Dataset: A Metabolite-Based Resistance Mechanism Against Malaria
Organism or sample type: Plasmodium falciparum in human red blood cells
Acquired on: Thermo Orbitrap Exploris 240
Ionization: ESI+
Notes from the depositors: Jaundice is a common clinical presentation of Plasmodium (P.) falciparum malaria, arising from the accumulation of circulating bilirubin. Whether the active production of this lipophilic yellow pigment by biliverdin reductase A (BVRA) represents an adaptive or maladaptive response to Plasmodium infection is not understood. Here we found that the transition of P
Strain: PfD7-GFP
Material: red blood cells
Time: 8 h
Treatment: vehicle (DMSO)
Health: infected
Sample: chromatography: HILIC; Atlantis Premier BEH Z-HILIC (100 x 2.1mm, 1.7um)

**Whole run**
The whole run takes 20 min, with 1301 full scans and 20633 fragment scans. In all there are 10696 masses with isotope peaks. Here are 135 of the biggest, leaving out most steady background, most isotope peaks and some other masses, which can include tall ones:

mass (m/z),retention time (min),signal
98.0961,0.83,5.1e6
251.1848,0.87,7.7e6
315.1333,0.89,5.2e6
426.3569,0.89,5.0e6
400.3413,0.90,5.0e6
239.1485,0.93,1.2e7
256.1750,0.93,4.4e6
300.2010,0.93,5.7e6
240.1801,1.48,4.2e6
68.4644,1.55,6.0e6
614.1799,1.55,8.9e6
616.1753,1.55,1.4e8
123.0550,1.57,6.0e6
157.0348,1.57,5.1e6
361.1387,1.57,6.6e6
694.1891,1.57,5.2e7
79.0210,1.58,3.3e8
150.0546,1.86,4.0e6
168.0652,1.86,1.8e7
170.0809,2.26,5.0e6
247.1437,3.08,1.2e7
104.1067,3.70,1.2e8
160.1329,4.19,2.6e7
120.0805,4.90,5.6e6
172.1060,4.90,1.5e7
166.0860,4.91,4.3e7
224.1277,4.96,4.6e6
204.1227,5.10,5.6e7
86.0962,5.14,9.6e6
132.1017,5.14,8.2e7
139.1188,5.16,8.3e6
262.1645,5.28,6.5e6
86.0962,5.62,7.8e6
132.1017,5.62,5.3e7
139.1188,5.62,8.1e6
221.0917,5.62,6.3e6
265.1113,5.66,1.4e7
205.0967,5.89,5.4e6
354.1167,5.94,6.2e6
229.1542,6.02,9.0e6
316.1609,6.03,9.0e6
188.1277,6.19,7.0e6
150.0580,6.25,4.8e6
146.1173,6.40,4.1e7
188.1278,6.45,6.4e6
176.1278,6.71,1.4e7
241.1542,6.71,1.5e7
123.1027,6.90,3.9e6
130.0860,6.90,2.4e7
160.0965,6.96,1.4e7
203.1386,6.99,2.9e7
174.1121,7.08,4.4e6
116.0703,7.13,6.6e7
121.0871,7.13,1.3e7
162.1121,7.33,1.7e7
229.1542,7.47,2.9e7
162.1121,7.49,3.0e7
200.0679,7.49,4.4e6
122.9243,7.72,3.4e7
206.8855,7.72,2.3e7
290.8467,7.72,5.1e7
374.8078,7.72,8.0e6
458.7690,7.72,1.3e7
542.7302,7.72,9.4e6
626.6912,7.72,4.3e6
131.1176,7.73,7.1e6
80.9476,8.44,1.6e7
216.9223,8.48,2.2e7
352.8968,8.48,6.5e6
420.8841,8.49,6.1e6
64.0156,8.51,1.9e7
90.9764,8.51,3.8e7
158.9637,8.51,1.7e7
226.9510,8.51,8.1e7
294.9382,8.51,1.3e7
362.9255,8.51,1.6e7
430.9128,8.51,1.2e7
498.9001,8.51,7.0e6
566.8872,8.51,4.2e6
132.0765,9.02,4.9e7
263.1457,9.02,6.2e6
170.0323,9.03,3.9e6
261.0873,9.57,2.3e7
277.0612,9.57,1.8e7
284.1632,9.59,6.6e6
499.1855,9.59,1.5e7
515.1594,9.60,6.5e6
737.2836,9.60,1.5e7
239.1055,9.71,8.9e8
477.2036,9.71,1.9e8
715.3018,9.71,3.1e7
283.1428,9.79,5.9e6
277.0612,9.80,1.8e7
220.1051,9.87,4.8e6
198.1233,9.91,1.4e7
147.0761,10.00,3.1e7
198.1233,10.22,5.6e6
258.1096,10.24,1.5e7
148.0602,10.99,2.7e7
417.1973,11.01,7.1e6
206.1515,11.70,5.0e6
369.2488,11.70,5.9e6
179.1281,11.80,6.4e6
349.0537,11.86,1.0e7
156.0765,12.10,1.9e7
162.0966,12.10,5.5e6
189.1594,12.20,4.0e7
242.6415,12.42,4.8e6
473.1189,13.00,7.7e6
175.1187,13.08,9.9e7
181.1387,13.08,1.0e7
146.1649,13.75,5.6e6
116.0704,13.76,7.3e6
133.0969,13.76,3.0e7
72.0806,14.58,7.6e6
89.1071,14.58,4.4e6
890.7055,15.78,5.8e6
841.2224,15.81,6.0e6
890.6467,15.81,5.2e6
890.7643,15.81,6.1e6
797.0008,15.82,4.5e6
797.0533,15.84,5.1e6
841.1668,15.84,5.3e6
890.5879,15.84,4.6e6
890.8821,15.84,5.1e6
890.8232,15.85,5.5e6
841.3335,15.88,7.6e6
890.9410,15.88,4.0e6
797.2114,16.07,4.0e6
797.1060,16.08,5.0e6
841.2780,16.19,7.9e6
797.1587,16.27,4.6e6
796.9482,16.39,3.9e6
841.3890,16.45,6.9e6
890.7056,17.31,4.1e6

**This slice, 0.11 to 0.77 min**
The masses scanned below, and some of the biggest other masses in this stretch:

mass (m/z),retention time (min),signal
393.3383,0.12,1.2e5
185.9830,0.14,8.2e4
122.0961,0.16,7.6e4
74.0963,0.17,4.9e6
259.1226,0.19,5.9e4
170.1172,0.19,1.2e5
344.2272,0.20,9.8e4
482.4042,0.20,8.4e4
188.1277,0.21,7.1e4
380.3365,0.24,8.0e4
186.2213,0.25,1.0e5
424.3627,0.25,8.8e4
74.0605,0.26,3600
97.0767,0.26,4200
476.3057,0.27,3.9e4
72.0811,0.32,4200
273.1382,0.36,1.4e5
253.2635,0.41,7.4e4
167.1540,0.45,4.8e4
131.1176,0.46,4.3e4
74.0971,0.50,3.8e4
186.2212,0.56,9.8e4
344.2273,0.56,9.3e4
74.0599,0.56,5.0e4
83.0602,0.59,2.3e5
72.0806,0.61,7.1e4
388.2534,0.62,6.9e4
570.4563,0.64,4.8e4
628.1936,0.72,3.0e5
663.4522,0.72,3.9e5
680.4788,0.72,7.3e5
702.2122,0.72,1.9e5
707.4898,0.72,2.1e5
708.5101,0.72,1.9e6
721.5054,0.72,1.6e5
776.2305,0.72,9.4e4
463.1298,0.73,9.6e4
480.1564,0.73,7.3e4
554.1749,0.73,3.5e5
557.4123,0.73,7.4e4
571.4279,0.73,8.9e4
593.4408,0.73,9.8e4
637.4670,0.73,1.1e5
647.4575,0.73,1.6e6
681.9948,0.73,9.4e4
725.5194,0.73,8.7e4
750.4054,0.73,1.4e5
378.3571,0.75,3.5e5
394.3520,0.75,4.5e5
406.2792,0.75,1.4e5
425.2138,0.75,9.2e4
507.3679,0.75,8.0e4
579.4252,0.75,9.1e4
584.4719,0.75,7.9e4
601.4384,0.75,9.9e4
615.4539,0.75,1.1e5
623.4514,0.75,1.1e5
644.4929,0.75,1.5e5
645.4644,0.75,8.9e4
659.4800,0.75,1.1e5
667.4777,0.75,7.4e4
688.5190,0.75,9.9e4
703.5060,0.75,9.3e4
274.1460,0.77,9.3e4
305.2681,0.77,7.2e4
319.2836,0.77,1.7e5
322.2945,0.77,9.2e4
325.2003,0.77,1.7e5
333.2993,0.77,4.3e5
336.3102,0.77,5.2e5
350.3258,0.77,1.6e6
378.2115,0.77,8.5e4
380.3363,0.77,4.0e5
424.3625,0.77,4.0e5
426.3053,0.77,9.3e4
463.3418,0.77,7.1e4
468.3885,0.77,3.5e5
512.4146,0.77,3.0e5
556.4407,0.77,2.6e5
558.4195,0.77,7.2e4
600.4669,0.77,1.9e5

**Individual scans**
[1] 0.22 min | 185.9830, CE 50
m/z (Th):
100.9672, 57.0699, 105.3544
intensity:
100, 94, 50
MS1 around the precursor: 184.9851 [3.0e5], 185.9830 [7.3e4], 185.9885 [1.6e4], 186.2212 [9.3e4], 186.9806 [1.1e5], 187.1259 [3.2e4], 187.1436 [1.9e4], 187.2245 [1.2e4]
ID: Reads as inorganic or metal-containing ion. This scan alone may not settle the call. The spectrum may be mixed.

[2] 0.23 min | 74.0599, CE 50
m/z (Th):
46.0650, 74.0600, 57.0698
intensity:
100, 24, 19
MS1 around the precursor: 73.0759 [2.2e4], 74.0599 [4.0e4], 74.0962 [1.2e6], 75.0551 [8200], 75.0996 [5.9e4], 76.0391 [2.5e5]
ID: Ion C3H8NO+, likely [M+H]+ of C3H7NO; structure open. The spectrum may be mixed.
Peak assignments: m/z 46.0650 C2H8N+ loss of CO | m/z 74.0600 C3H8NO+ (precursor)
Candidates for C3H7NO [M+H]+, with the chance of each: 0.49 Dimethylformamide, CN(C)C=O | 0.11 N-Methylacetamide, CNC(C)=O | 0.40 not listed

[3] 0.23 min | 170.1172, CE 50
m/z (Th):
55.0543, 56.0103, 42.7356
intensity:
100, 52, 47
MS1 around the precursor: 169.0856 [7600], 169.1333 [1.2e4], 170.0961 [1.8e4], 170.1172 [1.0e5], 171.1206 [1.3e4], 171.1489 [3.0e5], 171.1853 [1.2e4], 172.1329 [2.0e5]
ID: Composition C9H16NO2+; not identified further.
Peak assignments: m/z 55.0543 C4H7+

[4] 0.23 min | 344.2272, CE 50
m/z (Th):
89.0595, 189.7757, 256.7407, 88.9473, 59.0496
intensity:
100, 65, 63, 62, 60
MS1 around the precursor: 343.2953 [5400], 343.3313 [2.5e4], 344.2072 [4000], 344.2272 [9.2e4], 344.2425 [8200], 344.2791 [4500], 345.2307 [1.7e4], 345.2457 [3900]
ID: [M+NH4]+ of C14H30O8; a weak lead is heptaethylene glycol, OCCOCCOCCOCCOCCOCCOCCO or something close to it. Much of the strong signal is not assigned to this ion.

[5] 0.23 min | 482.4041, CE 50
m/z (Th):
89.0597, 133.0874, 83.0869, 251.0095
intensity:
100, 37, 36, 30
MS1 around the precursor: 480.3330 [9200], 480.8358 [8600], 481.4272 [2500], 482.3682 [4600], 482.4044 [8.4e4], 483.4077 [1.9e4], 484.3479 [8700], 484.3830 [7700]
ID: Composition C25H56NO7+; not identified further. This scan alone may not settle the call.

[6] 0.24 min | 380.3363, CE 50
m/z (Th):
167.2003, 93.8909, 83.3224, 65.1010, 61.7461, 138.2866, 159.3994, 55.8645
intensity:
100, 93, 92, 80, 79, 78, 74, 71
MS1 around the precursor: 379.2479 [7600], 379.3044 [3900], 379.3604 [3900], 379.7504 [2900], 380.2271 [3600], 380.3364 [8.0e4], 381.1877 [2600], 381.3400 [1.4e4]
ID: Tentative composition C20H46NO5+. This scan alone may not settle the call. Much of the strong signal is not assigned to this ion.

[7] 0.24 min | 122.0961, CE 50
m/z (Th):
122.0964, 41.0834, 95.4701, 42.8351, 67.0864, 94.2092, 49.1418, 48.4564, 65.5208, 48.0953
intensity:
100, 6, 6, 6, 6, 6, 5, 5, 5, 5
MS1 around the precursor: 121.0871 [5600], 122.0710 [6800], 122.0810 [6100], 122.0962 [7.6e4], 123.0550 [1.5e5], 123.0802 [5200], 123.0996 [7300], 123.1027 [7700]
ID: Tentative composition C8H12N+. Another ion of the same compound would help confirm this.

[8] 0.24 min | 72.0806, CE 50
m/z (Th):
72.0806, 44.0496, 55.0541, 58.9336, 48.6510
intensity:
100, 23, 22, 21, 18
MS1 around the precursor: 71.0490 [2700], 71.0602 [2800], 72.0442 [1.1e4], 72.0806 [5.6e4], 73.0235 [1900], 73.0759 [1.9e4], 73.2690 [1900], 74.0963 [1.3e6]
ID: Ion C4H10N+, likely [M+H]+ of C4H9N; structure open.
Peak assignments: m/z 44.0496 C2H6N+ loss of C2H4 | m/z 55.0541 C4H7+ loss of NH3 | m/z 72.0806 C4H10N+ (precursor)
Candidates for C4H9N [M+H]+, with the chance of each: 0.35 Pyrrolidine, C1CCNC1 | 0.65 not listed

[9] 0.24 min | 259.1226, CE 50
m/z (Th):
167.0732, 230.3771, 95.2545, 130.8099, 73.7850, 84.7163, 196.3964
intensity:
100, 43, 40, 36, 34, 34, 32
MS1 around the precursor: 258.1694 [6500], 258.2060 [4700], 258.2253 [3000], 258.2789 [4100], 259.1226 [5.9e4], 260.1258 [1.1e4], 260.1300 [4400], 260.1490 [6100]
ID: Tentative composition C18H15N2+. This scan alone may not settle the call. Much of the strong signal is not assigned to this ion.

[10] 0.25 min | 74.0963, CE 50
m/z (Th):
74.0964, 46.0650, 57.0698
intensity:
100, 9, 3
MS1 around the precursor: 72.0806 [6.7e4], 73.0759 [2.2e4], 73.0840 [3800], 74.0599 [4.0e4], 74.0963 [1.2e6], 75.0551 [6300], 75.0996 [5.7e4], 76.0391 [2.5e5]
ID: Composition C4H12N+; not identified further. Class: Organonitrogen compounds. Possibly formed in the source.
Peak assignments: m/z 46.0650 C2H8N+ loss of C2H4 | m/z 57.0698 C4H9+ loss of NH3 | m/z 74.0964 C4H12N+ (precursor)

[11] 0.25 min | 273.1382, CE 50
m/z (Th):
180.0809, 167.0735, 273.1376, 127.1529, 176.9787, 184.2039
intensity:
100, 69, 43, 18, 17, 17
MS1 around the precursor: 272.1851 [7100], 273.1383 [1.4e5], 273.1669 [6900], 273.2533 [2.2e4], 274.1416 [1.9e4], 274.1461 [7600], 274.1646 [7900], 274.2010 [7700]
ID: Tentative composition C19H17N2+.
Peak assignments: m/z 167.0735 C12H9N+• | m/z 180.0809 C13H10N+ loss of C6H7N | m/z 273.1376 C19H17N2+ (precursor)
Candidates for C19H16N2 [M+H]+, with the chance of each: 0.29 N,N'-diphenylbenzenecarboximidamide, c1ccc(N=C(Nc2ccccc2)c2ccccc2)cc1 | 0.71 not listed

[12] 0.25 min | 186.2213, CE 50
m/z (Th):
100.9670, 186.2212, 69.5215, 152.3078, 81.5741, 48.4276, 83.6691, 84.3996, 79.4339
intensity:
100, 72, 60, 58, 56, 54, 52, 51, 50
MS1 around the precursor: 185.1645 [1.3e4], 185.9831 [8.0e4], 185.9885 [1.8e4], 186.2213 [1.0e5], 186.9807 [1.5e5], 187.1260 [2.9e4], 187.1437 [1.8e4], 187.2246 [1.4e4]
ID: Composition C12H28N+; not identified further. This scan alone may not settle the call. Much of the strong signal is not assigned to this ion. The spectrum may be mixed.

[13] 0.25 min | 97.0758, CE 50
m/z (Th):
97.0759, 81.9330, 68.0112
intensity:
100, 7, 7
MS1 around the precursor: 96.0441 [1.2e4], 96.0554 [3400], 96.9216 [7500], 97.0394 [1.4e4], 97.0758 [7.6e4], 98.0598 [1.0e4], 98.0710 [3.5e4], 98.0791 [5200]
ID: Tentative composition C5H9N2+. This scan alone may not settle the call.

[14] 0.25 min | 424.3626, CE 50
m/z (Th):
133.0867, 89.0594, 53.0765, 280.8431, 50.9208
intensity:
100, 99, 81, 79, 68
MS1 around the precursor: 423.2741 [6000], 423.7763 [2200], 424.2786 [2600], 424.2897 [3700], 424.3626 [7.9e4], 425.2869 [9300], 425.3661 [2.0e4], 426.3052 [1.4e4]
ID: Tentative composition C22H50NO6+. This scan alone may not settle the call. Much of the strong signal is not assigned to this ion.

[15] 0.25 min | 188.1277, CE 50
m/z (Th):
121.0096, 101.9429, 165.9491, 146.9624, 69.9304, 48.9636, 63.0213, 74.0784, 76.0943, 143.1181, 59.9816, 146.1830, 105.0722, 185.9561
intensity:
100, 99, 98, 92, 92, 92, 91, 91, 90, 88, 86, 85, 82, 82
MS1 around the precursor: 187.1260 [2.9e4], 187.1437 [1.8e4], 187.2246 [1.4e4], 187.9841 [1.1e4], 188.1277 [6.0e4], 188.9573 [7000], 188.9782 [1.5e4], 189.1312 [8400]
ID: Tentative composition C9H18NO3+. This scan alone may not settle the call. Much of the strong signal is not assigned to this ion.

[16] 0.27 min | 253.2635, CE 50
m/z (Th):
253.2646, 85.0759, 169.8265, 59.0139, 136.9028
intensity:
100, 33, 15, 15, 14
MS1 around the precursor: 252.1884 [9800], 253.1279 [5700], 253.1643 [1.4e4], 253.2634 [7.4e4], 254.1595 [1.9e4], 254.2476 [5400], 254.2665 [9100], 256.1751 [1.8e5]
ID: Composition C16H33N2+; not identified further. This scan alone may not settle the call.

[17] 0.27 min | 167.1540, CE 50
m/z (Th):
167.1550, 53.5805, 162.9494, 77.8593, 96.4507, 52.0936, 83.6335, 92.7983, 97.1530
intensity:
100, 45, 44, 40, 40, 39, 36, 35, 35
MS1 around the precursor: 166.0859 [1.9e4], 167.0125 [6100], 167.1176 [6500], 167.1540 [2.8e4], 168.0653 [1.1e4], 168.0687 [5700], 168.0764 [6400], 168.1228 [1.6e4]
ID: Tentative composition C10H19N2+. This scan alone may not settle the call. Much of the strong signal is not assigned to this ion.

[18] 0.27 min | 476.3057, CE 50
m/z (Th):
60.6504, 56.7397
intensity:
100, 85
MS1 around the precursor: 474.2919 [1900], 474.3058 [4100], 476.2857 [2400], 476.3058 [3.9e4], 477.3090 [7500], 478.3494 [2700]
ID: Tentative composition C20H46NO11+. This scan alone may not settle the call. Much of the strong signal is not assigned to this ion.

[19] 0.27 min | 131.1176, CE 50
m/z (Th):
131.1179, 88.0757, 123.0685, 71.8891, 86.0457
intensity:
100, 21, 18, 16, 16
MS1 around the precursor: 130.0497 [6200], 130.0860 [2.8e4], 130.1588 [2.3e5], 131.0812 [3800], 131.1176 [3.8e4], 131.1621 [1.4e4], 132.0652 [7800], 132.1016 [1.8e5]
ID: Ion C6H15N2O+, likely [M+H]+ of C6H14N2O; structure open.

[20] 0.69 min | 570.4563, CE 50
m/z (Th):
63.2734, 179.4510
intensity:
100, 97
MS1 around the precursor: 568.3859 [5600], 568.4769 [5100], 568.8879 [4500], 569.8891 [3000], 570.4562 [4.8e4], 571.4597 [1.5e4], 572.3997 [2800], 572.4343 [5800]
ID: Composition C29H64NO9+; not identified further. This scan alone may not settle the call. Much of the strong signal is not assigned to this ion.

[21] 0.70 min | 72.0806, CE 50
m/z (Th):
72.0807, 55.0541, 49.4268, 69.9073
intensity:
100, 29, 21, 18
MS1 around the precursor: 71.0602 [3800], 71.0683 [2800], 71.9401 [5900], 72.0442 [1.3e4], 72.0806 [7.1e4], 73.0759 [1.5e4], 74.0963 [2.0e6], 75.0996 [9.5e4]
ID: Composition C4H10N+; not identified further. This scan alone may not settle the call.

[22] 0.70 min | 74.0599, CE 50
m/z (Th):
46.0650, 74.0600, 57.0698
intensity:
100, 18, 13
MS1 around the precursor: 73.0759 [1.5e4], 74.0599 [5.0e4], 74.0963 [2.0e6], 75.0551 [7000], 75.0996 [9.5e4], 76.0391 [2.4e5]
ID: Ion C3H8NO+, likely [M+H]+ of C3H7NO; structure open. The spectrum may be mixed.
Peak assignments: m/z 46.0650 C2H8N+ loss of CO | m/z 74.0600 C3H8NO+ (precursor)
Candidates for C3H7NO [M+H]+, with the chance of each: 0.49 Dimethylformamide, CN(C)C=O | 0.11 N-Methylacetamide, CNC(C)=O | 0.40 not listed

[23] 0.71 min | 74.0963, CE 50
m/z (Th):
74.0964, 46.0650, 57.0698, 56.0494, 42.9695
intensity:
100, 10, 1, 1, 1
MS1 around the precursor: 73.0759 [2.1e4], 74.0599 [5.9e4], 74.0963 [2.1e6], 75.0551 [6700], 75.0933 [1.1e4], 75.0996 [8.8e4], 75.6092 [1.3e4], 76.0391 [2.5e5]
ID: Composition C4H12N+; not identified further. Class: Organonitrogen compounds.
Peak assignments: m/z 46.0650 C2H8N+ loss of C2H4 | m/z 57.0698 C4H9+ loss of NH3 | m/z 74.0964 C4H12N+ (precursor)

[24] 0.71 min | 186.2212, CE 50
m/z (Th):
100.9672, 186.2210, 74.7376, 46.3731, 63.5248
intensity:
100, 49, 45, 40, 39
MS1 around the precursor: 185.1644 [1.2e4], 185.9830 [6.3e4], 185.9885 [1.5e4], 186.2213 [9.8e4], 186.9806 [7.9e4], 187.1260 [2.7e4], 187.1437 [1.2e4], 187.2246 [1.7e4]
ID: Composition C12H28N+; not identified further. This scan alone may not settle the call. Much of the strong signal is not assigned to this ion. The spectrum may be mixed.

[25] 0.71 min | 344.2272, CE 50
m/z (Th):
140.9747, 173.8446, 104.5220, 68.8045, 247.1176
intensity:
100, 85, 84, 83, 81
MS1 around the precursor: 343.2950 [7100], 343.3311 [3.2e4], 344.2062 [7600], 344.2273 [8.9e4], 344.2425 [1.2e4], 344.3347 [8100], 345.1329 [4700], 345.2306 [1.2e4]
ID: Tentative composition C14H34NO8+. This scan alone may not settle the call. Much of the strong signal is not assigned to this ion.

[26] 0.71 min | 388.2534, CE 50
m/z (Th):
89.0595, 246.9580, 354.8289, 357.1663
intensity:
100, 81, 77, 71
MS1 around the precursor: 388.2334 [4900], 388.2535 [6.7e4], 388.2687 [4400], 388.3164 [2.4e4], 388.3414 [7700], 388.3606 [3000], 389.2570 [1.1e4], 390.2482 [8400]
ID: Likely Octaethylene glycol, OCCOCCOCCOCCOCCOCCOCCOCCO (C16H34O9, [M+NH4]+). Much of the strong signal is not assigned to this ion.

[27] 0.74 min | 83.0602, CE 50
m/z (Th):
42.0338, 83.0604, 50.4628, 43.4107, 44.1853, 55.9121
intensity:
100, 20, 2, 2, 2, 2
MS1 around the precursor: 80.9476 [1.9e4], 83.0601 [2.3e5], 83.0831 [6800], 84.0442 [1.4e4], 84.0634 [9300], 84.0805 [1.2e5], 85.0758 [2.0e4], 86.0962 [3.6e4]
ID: Composition C4H7N2+; not identified further. This scan alone may not settle the call.
Peak assignments: m/z 42.0338 C2H4N+ loss of C2H3N | m/z 83.0604 C4H7N2+ (precursor)

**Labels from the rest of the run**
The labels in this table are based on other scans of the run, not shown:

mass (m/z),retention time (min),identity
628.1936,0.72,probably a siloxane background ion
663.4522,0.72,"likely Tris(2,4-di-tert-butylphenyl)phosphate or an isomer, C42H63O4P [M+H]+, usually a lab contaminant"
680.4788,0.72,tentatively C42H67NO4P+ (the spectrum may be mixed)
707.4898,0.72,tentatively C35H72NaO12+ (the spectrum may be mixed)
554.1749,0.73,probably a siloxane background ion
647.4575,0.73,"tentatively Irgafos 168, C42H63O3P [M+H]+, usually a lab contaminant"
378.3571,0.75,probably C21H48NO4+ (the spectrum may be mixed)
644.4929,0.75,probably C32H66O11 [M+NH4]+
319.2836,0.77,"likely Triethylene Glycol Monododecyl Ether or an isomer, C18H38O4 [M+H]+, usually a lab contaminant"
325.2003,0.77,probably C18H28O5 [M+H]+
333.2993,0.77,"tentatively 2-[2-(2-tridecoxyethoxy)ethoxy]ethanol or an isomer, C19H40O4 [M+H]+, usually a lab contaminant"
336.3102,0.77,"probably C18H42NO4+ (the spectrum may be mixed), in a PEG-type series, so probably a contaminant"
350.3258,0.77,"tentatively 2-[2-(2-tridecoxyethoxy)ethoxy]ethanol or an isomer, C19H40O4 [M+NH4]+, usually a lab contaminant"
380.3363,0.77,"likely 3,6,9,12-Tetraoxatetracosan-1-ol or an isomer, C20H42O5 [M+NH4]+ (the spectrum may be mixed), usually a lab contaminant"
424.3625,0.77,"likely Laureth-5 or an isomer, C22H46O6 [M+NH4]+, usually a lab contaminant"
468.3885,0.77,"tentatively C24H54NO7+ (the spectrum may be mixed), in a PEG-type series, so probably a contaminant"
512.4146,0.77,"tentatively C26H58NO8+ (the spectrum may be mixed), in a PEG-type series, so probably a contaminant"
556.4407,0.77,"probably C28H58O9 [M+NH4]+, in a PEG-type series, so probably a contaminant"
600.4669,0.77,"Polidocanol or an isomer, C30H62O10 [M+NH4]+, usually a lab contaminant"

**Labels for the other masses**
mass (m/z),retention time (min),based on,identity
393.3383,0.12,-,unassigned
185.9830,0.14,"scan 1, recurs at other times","probably an inorganic or metal-containing ion (perhaps background, or a peak's tail)"
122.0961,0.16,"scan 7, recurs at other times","tentatively C8H12N+ (perhaps background, or a peak's tail)"
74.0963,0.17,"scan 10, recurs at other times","C4H12N+ (perhaps background, or a peak's tail)"
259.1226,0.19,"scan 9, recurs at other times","tentatively C18H15N2+ (the spectrum may be mixed) (perhaps background, or a peak's tail)"
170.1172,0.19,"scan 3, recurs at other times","C9H16NO2+ (perhaps background, or a peak's tail)"
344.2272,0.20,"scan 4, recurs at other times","tentatively heptaethylene glycol or an isomer, C14H30O8 [M+NH4]+ (the spectrum may be mixed), usually a lab contaminant (perhaps background, or a peak's tail)"
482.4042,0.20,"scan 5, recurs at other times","probably C25H56NO7+ (perhaps background, or a peak's tail)"
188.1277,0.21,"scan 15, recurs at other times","tentatively C9H18NO3+ (the spectrum may be mixed) (perhaps background, or a peak's tail)"
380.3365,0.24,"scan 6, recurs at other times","tentatively C20H46NO5+ (the spectrum may be mixed) (perhaps background, or a peak's tail)"
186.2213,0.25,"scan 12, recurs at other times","probably C12H28N+ (the spectrum may be mixed) (perhaps background, or a peak's tail)"
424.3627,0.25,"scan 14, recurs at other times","tentatively C22H50NO6+ (the spectrum may be mixed) (perhaps background, or a peak's tail)"
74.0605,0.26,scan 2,probably C3H7NO [M+H]+ (the spectrum may be mixed)
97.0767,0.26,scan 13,tentatively C5H9N2+
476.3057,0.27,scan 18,tentatively C20H46NO11+ (the spectrum may be mixed)
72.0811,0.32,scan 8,probably C4H9N [M+H]+
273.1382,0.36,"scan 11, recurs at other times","tentatively C19H17N2+ (perhaps background, or a peak's tail)"
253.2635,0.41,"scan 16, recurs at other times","probably C16H33N2+ (perhaps background, or a peak's tail)"
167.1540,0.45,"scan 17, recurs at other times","tentatively C10H19N2+ (the spectrum may be mixed) (perhaps background, or a peak's tail)"
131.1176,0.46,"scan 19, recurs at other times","probably C6H14N2O [M+H]+ (perhaps background, or a peak's tail)"
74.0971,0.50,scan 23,C4H12N+
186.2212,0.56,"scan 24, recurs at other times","probably C12H28N+ (the spectrum may be mixed) (perhaps background, or a peak's tail)"
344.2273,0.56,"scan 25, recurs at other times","tentatively C14H34NO8+ (the spectrum may be mixed) (perhaps background, or a peak's tail)"
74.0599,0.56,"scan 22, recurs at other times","probably C3H7NO [M+H]+ (the spectrum may be mixed) (perhaps background, or a peak's tail)"
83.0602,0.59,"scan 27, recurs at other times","probably C4H7N2+ (perhaps background, or a peak's tail)"
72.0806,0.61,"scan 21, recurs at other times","probably C4H10N+ (perhaps background, or a peak's tail)"
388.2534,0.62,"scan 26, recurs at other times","likely Octaethylene glycol, C16H34O9 [M+NH4]+ (the spectrum may be mixed), usually a lab contaminant (perhaps background, or a peak's tail)"
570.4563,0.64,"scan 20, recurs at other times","probably C29H64NO9+ (the spectrum may be mixed) (perhaps background, or a peak's tail)"
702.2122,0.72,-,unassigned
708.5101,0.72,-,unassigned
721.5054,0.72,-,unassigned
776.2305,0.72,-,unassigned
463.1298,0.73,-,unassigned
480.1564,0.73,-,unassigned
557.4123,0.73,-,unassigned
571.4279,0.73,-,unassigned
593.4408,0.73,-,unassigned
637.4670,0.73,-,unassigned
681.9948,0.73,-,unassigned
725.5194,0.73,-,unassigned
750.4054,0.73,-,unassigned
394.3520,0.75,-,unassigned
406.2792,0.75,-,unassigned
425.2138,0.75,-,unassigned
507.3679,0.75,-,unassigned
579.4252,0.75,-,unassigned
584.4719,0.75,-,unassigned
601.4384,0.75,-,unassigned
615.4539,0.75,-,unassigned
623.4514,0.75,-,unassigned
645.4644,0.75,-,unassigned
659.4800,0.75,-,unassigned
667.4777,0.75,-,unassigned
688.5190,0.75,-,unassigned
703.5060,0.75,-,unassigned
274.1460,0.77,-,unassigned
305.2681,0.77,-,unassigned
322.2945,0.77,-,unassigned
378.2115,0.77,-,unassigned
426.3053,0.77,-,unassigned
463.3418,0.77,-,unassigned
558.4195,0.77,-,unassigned